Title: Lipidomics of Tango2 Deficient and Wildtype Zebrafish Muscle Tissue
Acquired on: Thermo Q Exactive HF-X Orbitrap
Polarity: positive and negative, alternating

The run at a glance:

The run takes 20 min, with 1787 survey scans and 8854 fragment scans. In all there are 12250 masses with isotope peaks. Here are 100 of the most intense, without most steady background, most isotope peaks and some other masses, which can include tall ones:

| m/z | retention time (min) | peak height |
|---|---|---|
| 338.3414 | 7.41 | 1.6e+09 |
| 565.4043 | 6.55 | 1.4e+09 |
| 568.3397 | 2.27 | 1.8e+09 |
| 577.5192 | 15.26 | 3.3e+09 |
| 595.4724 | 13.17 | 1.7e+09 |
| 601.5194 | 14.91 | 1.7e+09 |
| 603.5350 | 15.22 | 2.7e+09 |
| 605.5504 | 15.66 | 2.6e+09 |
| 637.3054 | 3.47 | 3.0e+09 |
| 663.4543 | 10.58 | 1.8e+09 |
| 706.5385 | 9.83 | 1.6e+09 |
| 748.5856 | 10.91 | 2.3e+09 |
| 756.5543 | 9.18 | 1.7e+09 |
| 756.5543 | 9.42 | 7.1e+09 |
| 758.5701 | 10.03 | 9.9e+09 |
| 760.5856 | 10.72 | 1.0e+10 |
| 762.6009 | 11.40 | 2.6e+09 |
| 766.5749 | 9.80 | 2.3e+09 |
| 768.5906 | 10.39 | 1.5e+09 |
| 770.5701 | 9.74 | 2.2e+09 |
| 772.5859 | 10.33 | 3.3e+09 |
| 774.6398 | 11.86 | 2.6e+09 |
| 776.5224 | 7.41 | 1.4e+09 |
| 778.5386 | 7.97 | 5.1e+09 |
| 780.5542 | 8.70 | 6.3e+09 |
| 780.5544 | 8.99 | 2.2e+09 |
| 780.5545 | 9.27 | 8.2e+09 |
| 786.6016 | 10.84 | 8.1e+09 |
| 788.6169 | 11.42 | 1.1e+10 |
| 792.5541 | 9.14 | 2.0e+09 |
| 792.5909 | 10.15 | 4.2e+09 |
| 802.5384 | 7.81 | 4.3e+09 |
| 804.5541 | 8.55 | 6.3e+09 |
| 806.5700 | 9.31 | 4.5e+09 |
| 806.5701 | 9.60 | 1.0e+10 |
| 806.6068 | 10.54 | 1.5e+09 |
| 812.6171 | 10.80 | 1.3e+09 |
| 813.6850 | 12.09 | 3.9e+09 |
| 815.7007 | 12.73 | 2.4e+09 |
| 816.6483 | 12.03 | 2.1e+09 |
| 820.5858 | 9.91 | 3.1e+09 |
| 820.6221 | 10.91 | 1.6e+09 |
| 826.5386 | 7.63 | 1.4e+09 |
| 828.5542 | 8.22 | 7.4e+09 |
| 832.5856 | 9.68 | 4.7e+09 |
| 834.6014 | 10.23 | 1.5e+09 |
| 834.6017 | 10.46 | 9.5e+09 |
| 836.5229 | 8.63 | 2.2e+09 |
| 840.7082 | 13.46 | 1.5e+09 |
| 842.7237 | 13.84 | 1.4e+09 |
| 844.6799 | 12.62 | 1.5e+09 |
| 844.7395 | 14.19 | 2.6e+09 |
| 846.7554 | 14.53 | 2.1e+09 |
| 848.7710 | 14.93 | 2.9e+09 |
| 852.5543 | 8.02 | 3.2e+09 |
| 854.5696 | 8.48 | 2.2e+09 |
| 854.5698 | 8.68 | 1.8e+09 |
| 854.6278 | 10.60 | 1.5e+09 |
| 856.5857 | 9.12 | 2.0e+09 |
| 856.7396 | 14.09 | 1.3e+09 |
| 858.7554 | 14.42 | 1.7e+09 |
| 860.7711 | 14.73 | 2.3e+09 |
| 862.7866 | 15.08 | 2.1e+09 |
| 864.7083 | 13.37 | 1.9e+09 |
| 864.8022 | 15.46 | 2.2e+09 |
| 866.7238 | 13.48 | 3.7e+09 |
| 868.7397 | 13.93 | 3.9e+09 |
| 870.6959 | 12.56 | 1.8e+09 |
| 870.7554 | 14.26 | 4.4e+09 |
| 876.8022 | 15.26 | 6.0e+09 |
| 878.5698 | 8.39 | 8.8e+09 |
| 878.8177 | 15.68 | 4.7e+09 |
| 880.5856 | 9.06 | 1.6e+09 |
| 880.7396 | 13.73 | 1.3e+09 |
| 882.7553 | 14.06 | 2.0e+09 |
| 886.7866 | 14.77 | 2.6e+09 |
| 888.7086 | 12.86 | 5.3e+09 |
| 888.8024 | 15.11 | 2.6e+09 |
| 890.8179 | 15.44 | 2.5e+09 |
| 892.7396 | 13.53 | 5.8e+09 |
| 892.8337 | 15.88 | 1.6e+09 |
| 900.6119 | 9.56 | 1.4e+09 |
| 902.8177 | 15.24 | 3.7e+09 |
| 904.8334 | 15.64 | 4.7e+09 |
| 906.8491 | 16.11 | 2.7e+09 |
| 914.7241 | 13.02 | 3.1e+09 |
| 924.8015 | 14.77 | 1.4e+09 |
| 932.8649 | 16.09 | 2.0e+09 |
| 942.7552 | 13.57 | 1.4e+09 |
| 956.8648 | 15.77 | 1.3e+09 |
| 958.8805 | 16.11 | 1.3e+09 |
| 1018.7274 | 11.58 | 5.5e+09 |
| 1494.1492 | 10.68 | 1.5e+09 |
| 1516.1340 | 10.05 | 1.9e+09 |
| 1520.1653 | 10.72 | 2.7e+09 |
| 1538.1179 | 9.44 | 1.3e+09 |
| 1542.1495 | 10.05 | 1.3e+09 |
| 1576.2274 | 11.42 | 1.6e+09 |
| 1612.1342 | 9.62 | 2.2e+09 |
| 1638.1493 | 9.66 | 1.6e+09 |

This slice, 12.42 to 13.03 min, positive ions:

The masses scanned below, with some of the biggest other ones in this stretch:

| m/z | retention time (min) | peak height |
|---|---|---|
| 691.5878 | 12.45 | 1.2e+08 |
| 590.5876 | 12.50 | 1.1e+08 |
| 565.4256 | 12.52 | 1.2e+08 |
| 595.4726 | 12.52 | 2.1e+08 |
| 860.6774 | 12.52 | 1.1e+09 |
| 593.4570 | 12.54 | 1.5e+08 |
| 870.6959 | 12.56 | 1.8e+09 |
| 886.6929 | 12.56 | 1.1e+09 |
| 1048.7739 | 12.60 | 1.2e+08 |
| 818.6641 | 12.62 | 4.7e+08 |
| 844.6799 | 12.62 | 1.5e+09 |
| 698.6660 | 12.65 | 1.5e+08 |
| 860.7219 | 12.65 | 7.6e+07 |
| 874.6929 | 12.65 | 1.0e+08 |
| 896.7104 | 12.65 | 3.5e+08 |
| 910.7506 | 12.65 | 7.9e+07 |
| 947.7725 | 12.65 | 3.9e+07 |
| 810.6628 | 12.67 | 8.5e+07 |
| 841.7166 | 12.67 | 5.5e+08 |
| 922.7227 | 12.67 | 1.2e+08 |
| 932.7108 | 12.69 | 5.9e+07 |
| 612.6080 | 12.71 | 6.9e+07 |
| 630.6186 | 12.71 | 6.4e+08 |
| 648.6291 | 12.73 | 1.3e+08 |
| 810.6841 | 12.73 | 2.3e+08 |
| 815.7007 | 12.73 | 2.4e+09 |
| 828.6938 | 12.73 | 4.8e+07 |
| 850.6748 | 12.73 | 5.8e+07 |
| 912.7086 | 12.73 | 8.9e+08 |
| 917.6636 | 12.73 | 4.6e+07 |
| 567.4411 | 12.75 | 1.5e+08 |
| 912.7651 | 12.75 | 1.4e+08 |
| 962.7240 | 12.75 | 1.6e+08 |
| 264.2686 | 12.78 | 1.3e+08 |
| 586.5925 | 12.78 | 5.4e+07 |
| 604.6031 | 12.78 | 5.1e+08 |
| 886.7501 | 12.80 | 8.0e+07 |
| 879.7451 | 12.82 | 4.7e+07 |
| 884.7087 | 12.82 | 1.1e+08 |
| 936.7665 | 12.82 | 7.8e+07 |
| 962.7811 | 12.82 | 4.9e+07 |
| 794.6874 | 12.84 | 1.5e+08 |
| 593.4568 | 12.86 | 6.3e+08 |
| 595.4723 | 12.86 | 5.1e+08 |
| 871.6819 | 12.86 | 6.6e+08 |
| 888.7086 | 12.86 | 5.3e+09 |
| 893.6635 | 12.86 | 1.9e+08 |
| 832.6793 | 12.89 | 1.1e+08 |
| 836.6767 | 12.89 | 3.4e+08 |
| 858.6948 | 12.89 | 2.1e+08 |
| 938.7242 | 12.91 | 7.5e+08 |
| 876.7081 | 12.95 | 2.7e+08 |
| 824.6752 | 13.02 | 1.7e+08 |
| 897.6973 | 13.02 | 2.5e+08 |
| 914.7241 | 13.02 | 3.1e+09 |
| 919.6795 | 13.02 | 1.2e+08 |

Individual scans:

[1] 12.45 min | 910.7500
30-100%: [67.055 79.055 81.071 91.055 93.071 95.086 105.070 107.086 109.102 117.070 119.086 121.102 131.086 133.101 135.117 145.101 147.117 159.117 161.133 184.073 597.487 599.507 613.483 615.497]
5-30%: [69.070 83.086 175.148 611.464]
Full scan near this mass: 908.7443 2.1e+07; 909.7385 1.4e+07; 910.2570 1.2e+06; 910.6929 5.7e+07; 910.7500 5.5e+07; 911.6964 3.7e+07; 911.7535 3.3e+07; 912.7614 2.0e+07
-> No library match. No formula scored well. Low-mass fragments fit 147.117 C11H15+, 133.101 C10H13+, 131.086 C10H11+, 121.102 C9H13+, 119.086 C9H11+, 117.070 C9H9+, 109.102 C8H13+, 107.086 C8H11+, 105.070 C8H9+, 95.086 C7H11+, 93.071 C7H9+, 91.055 C7H7+, 83.086 C6H11+, 81.071 C6H9+, 79.055 C6H7+, 69.070 C5H9+, 67.055 C5H7+. Often a marker: 91.055 (benzyl or tropylium); isomers are possible. The spectrum may be mixed.

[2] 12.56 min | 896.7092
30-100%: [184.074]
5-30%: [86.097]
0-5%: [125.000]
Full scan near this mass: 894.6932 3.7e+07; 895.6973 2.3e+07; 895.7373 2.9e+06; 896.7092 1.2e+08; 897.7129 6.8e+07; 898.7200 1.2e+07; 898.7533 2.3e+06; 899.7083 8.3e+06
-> Likely the lipid PC 44:3 (C52H98NO8P, [M+H]+). Confidence 0.87.
Peak assignments: 184.074: C5H15NO4P+; 86.097: C5H12N+

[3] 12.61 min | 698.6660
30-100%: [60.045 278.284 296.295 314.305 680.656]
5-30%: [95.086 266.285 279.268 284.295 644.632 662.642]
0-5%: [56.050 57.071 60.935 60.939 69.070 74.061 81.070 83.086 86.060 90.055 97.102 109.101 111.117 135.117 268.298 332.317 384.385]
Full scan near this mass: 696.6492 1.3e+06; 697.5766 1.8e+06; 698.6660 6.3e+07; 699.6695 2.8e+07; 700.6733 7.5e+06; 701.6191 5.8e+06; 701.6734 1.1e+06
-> Composition C43H88NO5+; not identified further.

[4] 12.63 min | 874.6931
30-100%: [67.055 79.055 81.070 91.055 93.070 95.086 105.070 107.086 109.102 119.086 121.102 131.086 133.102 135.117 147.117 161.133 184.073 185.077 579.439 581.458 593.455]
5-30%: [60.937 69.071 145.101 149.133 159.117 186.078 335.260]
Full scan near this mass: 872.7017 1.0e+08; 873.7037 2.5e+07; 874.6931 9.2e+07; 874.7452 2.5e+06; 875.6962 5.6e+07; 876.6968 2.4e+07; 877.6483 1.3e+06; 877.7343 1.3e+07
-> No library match. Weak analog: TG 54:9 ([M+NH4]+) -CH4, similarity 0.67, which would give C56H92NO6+. No formula scored well. Low-mass fragments fit 161.133 C12H17+, 159.117 C12H15+, 149.133 C11H17+, 147.117 C11H15+, 135.117 C10H15+, 133.102 C10H13+, 131.086 C10H11+, 121.102 C9H13+, 119.086 C9H11+, 109.102 C8H13+, 107.086 C8H11+, 105.070 C8H9+, 95.086 C7H11+, 93.070 C7H9+, 91.055 C7H7+, 81.070 C6H9+, 79.055 C6H7+, 69.071 C5H9+, 67.055 C5H7+. Often a marker: 91.055 (benzyl or tropylium); isomers are possible.

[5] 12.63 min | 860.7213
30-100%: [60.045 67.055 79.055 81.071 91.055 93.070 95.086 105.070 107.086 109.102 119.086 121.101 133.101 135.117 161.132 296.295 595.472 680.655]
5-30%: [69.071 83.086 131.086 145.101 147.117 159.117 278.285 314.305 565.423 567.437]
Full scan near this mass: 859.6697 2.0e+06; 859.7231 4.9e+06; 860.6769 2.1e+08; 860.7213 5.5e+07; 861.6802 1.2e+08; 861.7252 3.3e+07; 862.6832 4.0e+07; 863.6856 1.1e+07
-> Composition C49H98NO10+; not identified further. A better scan would help confirm this. Confidence 0.97. The spectrum may be mixed.
Peak assignments: 296.295: C19H38NO+; 278.285: C19H36N+; 161.132: C12H17+; 159.117: C12H15+; 147.117: C11H15+; 145.101: C11H13+; 135.117: C10H15+; 133.101: C10H13+; 131.086: C10H11+; 121.101: C9H13+; 119.086: C9H11+; 109.102: C8H13+; 107.086: C8H11+; 105.070: C8H9+; 95.086: C7H11+; 93.070: C7H9+; 91.055: C7H7+; 83.086: C6H11+; 81.071: C6H9+; 79.055: C6H7+; 69.071: C5H9+; 67.055: C5H7+; 60.045: C2H6NO+

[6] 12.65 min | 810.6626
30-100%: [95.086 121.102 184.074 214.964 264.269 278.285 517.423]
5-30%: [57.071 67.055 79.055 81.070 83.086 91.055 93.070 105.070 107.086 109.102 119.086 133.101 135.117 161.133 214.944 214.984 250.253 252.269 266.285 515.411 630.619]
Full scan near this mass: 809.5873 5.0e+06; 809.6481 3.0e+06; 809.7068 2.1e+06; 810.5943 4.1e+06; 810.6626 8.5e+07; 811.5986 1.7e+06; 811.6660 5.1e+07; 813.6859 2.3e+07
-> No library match. No formula scored well. Low-mass fragments fit 161.133 C12H17+, 135.117 C10H15+, 133.101 C10H13+, 121.102 C9H13+, 119.086 C9H11+, 109.102 C8H13+, 107.086 C8H11+, 105.070 C8H9+, 95.086 C7H11+, 93.070 C7H9+, 91.055 C7H7+, 83.086 C6H11+, 81.070 C6H9+, 79.055 C6H7+, 67.055 C5H7+, 57.071 C4H9+.

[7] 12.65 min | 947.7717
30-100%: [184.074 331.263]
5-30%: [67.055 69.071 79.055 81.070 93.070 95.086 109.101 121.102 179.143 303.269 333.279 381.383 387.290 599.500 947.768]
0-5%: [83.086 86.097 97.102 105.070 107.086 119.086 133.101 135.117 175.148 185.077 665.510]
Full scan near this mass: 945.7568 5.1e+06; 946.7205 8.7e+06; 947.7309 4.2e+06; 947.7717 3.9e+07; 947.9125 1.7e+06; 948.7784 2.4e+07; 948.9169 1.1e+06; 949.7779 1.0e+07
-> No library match. No formula scored well. Low-mass fragments fit 121.102 C9H13+, 109.101 C8H13+, 95.086 C7H11+, 93.070 C7H9+, 81.070 C6H9+, 79.055 C6H7+, 69.071 C5H9+, 67.055 C5H7+.

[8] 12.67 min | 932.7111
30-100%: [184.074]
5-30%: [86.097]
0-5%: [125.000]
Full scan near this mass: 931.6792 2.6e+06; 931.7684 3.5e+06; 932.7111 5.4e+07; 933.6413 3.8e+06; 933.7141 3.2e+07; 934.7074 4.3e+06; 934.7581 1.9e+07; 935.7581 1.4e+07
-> Ion formula probably C55H99NO8P+.
Peak assignments: 184.074: C5H15NO4P+; 86.097: C5H12N+

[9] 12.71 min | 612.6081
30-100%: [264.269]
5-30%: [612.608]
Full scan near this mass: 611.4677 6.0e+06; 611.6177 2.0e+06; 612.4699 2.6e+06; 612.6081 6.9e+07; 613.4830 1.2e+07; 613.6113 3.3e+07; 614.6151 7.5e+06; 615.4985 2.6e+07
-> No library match. Tentative formulas, best first: C42H78NO+, score 0.80.

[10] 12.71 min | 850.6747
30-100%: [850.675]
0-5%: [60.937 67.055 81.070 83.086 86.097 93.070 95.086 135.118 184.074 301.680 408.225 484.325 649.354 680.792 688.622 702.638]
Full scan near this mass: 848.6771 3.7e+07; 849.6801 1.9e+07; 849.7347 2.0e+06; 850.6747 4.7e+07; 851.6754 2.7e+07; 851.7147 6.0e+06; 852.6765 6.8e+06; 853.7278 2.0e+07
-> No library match. No formula scored well. Mass differences fit C6H10O5 to 688.622. Low-mass fragments fit 95.086 C7H11+, 93.070 C7H9+, 86.097 C5H12N+, 83.086 C6H11+, 81.070 C6H9+, 67.055 C5H7+.

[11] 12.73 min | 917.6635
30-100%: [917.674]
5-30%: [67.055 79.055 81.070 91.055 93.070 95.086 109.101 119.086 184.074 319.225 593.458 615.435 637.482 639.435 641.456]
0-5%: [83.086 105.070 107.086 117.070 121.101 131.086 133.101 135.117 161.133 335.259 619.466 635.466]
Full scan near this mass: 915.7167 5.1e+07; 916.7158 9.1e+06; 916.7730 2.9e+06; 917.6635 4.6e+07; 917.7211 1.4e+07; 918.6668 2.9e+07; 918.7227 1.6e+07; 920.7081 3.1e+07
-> Composition C59H90NaO6+; not identified further. Confidence 0.97. Likely class: Glycerolipids. This ion alone may not settle the call.
Peak assignments: 917.674: C59H90NaO6+ (precursor); 641.456: C41H62NaO4+; 637.482: C39H66NaO5+; 635.466: C39H64NaO5+; 335.259: C21H35O3+; 161.133: C12H17+; 135.117: C10H15+; 133.101: C10H13+; 131.086: C10H11+; 121.101: C9H13+; 119.086: C9H11+; 117.070: C9H9+; 109.101: C8H13+; 107.086: C8H11+; 105.070: C8H9+; 95.086: C7H11+; 93.070: C7H9+; 91.055: C7H7+; 83.086: C6H11+; 81.070: C6H9+; 79.055: C6H7+; 67.055: C5H7+

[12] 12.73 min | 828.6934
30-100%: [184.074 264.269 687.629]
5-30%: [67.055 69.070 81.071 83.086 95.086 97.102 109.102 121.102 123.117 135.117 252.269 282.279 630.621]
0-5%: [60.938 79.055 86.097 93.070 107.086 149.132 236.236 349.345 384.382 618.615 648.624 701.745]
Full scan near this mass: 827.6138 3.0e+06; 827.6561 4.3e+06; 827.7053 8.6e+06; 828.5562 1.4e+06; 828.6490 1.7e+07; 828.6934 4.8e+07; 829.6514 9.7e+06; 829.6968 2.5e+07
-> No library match. No formula scored well. Low-mass fragments fit 135.117 C10H15+, 123.117 C9H15+, 121.102 C9H13+, 109.102 C8H13+, 97.102 C7H13+, 95.086 C7H11+, 83.086 C6H11+, 81.071 C6H9+, 69.070 C5H9+, 67.055 C5H7+.

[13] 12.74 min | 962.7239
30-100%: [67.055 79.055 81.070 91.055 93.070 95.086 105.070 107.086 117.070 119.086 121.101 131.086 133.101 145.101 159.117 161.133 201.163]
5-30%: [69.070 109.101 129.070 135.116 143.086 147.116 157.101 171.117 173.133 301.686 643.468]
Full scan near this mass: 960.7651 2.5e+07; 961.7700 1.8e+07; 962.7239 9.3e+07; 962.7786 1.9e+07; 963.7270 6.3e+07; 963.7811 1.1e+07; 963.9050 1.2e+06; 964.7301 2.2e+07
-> Ion formula probably C63H96NO6+.
Peak assignments: 173.133: C13H17+; 171.117: C13H15+; 161.133: C12H17+; 159.117: C12H15+; 157.101: C12H13+; 145.101: C11H13+; 143.086: C11H11+; 133.101: C10H13+; 131.086: C10H11+; 129.070: C10H9+; 121.101: C9H13+; 119.086: C9H11+; 117.070: C9H9+; 109.101: C8H13+; 107.086: C8H11+; 105.070: C8H9+; 95.086: C7H11+; 93.070: C7H9+; 91.055: C7H7+; 81.070: C6H9+; 79.055: C6H7+; 69.070: C5H9+; 67.055: C5H7+

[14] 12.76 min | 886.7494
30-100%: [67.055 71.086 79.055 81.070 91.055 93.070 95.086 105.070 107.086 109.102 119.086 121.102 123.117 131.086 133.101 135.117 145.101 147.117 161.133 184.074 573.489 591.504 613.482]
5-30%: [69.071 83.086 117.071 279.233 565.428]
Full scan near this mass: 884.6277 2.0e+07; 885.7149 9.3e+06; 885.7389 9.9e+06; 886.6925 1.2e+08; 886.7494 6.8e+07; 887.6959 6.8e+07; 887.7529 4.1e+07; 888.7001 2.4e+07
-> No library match. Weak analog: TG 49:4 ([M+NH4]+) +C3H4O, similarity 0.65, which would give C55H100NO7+. No formula scored well. Low-mass fragments fit 161.133 C12H17+, 147.117 C11H15+, 145.101 C11H13+, 135.117 C10H15+, 131.086 C10H11+, 123.117 C9H15+, 121.102 C9H13+, 119.086 C9H11+, 117.071 C9H9+, 109.102 C8H13+, 107.086 C8H11+, 105.070 C8H9+, 95.086 C7H11+, 93.070 C7H9+, 91.055 C7H7+, 83.086 C6H11+, 81.070 C6H9+, 79.055 C6H7+, 71.086 C5H11+, 69.071 C5H9+, 67.055 C5H7+. Often a marker: 91.055 (benzyl or tropylium); isomers are possible. The spectrum may be mixed.

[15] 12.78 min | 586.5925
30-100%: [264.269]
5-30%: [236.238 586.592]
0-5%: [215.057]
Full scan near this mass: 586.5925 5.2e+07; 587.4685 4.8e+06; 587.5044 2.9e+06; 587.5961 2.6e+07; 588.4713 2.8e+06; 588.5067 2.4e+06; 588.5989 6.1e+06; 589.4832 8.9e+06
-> Ion formula probably C40H76NO+. Confidence 0.86. Likely class: Sphingolipids.
Peak assignments: 586.592: C40H76NO+ (precursor); 264.269: C18H34N+; 236.238: C16H30N+

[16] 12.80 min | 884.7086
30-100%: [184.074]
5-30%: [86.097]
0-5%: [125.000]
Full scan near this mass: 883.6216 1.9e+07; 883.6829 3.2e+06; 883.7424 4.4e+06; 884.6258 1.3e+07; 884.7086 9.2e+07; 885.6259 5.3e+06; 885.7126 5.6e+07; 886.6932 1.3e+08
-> C51H99NO8P+; most likely C51H98NO8P as [M+H]+. No structure assigned. Confidence 0.88. Likely class: Glycerophospholipids.
Peak assignments: 184.074: C5H15NO4P+; 86.097: C5H12N+

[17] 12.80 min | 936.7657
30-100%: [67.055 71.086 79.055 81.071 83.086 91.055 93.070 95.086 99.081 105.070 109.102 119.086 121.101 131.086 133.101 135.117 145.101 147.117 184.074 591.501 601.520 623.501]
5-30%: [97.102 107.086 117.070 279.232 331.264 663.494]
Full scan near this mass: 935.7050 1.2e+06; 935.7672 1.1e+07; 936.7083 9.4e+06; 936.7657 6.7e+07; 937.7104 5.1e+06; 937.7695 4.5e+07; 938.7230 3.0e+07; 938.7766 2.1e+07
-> Best formula C59H98O7 as [M+NH4]+; not identified further.
Peak assignments: 601.520: C39H69O4+; 591.501: C37H67O5+; 331.264: C22H35O2+; 147.117: C11H15+; 145.101: C11H13+; 135.117: C10H15+; 133.101: C10H13+; 131.086: C10H11+; 121.101: C9H13+; 119.086: C9H11+; 117.070: C9H9+; 109.102: C8H13+; 107.086: C8H11+; 105.070: C8H9+; 99.081: C6H11O+; 97.102: C7H13+; 95.086: C7H11+; 93.070: C7H9+; 91.055: C7H7+; 83.086: C6H11+; 81.071: C6H9+; 79.055: C6H7+; 71.086: C5H11+; 67.055: C5H7+

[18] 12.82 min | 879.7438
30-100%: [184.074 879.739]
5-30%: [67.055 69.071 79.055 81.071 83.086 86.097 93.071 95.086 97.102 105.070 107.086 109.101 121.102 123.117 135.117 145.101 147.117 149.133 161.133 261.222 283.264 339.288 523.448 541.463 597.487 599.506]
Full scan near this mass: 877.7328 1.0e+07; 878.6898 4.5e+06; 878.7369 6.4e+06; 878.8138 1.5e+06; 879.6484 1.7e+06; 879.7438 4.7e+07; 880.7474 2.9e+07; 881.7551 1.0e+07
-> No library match. No formula scored well. Low-mass fragments fit 161.133 C12H17+, 149.133 C11H17+, 147.117 C11H15+, 145.101 C11H13+, 135.117 C10H15+, 123.117 C9H15+, 121.102 C9H13+, 109.101 C8H13+, 107.086 C8H11+, 105.070 C8H9+, 97.102 C7H13+, 95.086 C7H11+, 93.071 C7H9+, 86.097 C5H12N+, 83.086 C6H11+, 81.071 C6H9+, 79.055 C6H7+, 69.071 C5H9+, 67.055 C5H7+.

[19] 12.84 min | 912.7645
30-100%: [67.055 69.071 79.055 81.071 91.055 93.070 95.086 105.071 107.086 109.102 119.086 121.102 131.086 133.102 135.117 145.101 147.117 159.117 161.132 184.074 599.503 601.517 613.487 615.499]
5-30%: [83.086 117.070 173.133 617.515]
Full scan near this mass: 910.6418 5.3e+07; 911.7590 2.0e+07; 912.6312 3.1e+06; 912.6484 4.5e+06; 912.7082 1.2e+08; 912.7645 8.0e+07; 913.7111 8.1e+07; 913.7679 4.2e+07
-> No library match. No formula scored well. Low-mass fragments fit 159.117 C12H15+, 147.117 C11H15+, 145.101 C11H13+, 135.117 C10H15+, 133.102 C10H13+, 131.086 C10H11+, 121.102 C9H13+, 119.086 C9H11+, 117.070 C9H9+, 109.102 C8H13+, 107.086 C8H11+, 105.071 C8H9+, 95.086 C7H11+, 93.070 C7H9+, 91.055 C7H7+, 83.086 C6H11+, 81.071 C6H9+, 79.055 C6H7+, 69.071 C5H9+, 67.055 C5H7+. Often a marker: 91.055 (benzyl or tropylium); isomers are possible. The spectrum may be mixed.

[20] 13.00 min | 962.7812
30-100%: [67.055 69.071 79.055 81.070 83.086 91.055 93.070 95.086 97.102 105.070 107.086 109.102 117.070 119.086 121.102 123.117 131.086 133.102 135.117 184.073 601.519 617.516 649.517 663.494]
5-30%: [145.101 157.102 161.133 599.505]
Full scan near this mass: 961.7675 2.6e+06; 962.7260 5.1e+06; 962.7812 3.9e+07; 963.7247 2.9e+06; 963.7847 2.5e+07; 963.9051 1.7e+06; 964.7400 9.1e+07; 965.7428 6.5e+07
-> Best formula C61H100O7 as [M+NH4]+; not identified further.
Peak assignments: 617.516: C39H69O5+; 599.505: C39H67O4+; 161.133: C12H17+; 157.102: C12H13+; 145.101: C11H13+; 135.117: C10H15+; 133.102: C10H13+; 131.086: C10H11+; 123.117: C9H15+; 121.102: C9H13+; 119.086: C9H11+; 117.070: C9H9+; 109.102: C8H13+; 107.086: C8H11+; 105.070: C8H9+; 97.102: C7H13+; 95.086: C7H11+; 93.070: C7H9+; 91.055: C7H7+; 83.086: C6H11+; 81.070: C6H9+; 79.055: C6H7+; 69.071: C5H9+; 67.055: C5H7+

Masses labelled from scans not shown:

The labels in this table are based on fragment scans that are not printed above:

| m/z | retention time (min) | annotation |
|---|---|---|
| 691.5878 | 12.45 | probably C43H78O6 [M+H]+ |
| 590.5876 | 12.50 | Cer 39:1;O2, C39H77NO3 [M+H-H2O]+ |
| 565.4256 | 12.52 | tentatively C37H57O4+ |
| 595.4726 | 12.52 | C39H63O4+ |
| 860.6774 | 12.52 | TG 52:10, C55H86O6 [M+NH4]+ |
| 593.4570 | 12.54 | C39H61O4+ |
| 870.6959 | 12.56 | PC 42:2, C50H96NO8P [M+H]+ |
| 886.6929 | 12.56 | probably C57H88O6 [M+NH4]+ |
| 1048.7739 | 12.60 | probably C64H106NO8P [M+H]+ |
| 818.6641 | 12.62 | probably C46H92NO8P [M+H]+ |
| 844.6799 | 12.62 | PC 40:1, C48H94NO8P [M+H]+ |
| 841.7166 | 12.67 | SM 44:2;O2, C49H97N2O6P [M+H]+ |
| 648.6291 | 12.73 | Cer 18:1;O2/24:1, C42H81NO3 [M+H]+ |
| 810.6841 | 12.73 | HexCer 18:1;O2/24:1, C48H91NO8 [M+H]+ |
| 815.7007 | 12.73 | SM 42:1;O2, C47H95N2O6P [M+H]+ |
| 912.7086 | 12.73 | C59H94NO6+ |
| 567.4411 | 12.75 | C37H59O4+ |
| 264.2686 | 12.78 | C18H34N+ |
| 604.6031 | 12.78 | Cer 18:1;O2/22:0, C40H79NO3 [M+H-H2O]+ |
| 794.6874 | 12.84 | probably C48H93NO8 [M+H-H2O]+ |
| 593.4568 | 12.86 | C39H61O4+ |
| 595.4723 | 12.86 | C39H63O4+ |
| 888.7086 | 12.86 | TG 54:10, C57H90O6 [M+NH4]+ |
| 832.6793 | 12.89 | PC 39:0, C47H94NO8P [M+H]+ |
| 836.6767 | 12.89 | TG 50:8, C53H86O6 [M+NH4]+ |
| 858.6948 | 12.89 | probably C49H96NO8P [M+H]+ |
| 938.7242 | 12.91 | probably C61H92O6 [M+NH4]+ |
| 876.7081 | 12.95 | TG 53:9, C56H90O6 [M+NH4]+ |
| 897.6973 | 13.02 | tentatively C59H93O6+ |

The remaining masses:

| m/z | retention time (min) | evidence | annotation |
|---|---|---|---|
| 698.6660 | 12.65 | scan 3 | probably C43H88NO5+ |
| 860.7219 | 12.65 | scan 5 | probably C49H98NO10+ (the spectrum may be mixed) |
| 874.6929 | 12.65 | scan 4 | unassigned |
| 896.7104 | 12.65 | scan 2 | likely PC 44:3, C52H98NO8P [M+H]+ |
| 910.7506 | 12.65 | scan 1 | unassigned |
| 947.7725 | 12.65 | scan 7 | unassigned |
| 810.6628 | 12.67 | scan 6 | unassigned |
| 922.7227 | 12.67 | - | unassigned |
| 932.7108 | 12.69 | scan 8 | tentatively C55H99NO8P+ |
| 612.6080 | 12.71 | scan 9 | unassigned |
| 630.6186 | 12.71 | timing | probably [M+H-H2O]+ of the molecule that gives 648.6291 (Cer 18:1;O2/24:1) |
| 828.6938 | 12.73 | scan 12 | unassigned |
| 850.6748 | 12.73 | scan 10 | unassigned |
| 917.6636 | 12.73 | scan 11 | probably C59H90NaO6+ |
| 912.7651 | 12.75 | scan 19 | unassigned |
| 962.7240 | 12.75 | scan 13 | tentatively C63H96NO6+ |
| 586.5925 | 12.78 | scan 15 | tentatively C40H76NO+ |
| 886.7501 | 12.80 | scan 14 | unassigned |
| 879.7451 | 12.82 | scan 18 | unassigned |
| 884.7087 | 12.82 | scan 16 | probably C51H98NO8P [M+H]+ |
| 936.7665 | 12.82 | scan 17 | probably C59H98O7 [M+NH4]+ |
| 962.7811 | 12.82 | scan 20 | probably C61H100O7 [M+NH4]+ |
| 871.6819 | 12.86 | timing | probably [M+H]+ of the molecule that gives 888.7086 (TG 54:10) |
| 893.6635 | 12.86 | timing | probably [M+Na]+ of the molecule that gives 888.7086 (TG 54:10) |
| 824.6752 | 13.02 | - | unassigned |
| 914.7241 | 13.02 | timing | probably [M+NH4]+ of the molecule that gives 897.6973 (tentatively C59H92O6) |
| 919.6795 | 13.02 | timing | probably [M+Na]+ of the molecule that gives 897.6973 (tentatively C59H92O6) |

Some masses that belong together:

- At 12.73 min, 2 masses probably come from one molecule, Cer 18:1;O2/24:1 (C42H81NO3): 648.6291 [M+H]+ and 630.6186 [M+H-H2O]+.
- At 12.86 min, 3 masses probably come from one molecule, TG 54:10 (C57H90O6): 888.7086 [M+NH4]+, 871.6819 [M+H]+ and 893.6635 [M+Na]+.
- At 13.02 min, 3 masses probably come from one molecule, C59H92O6: 897.6973 [M+H]+, 919.6795 [M+Na]+ and 914.7241 [M+NH4]+.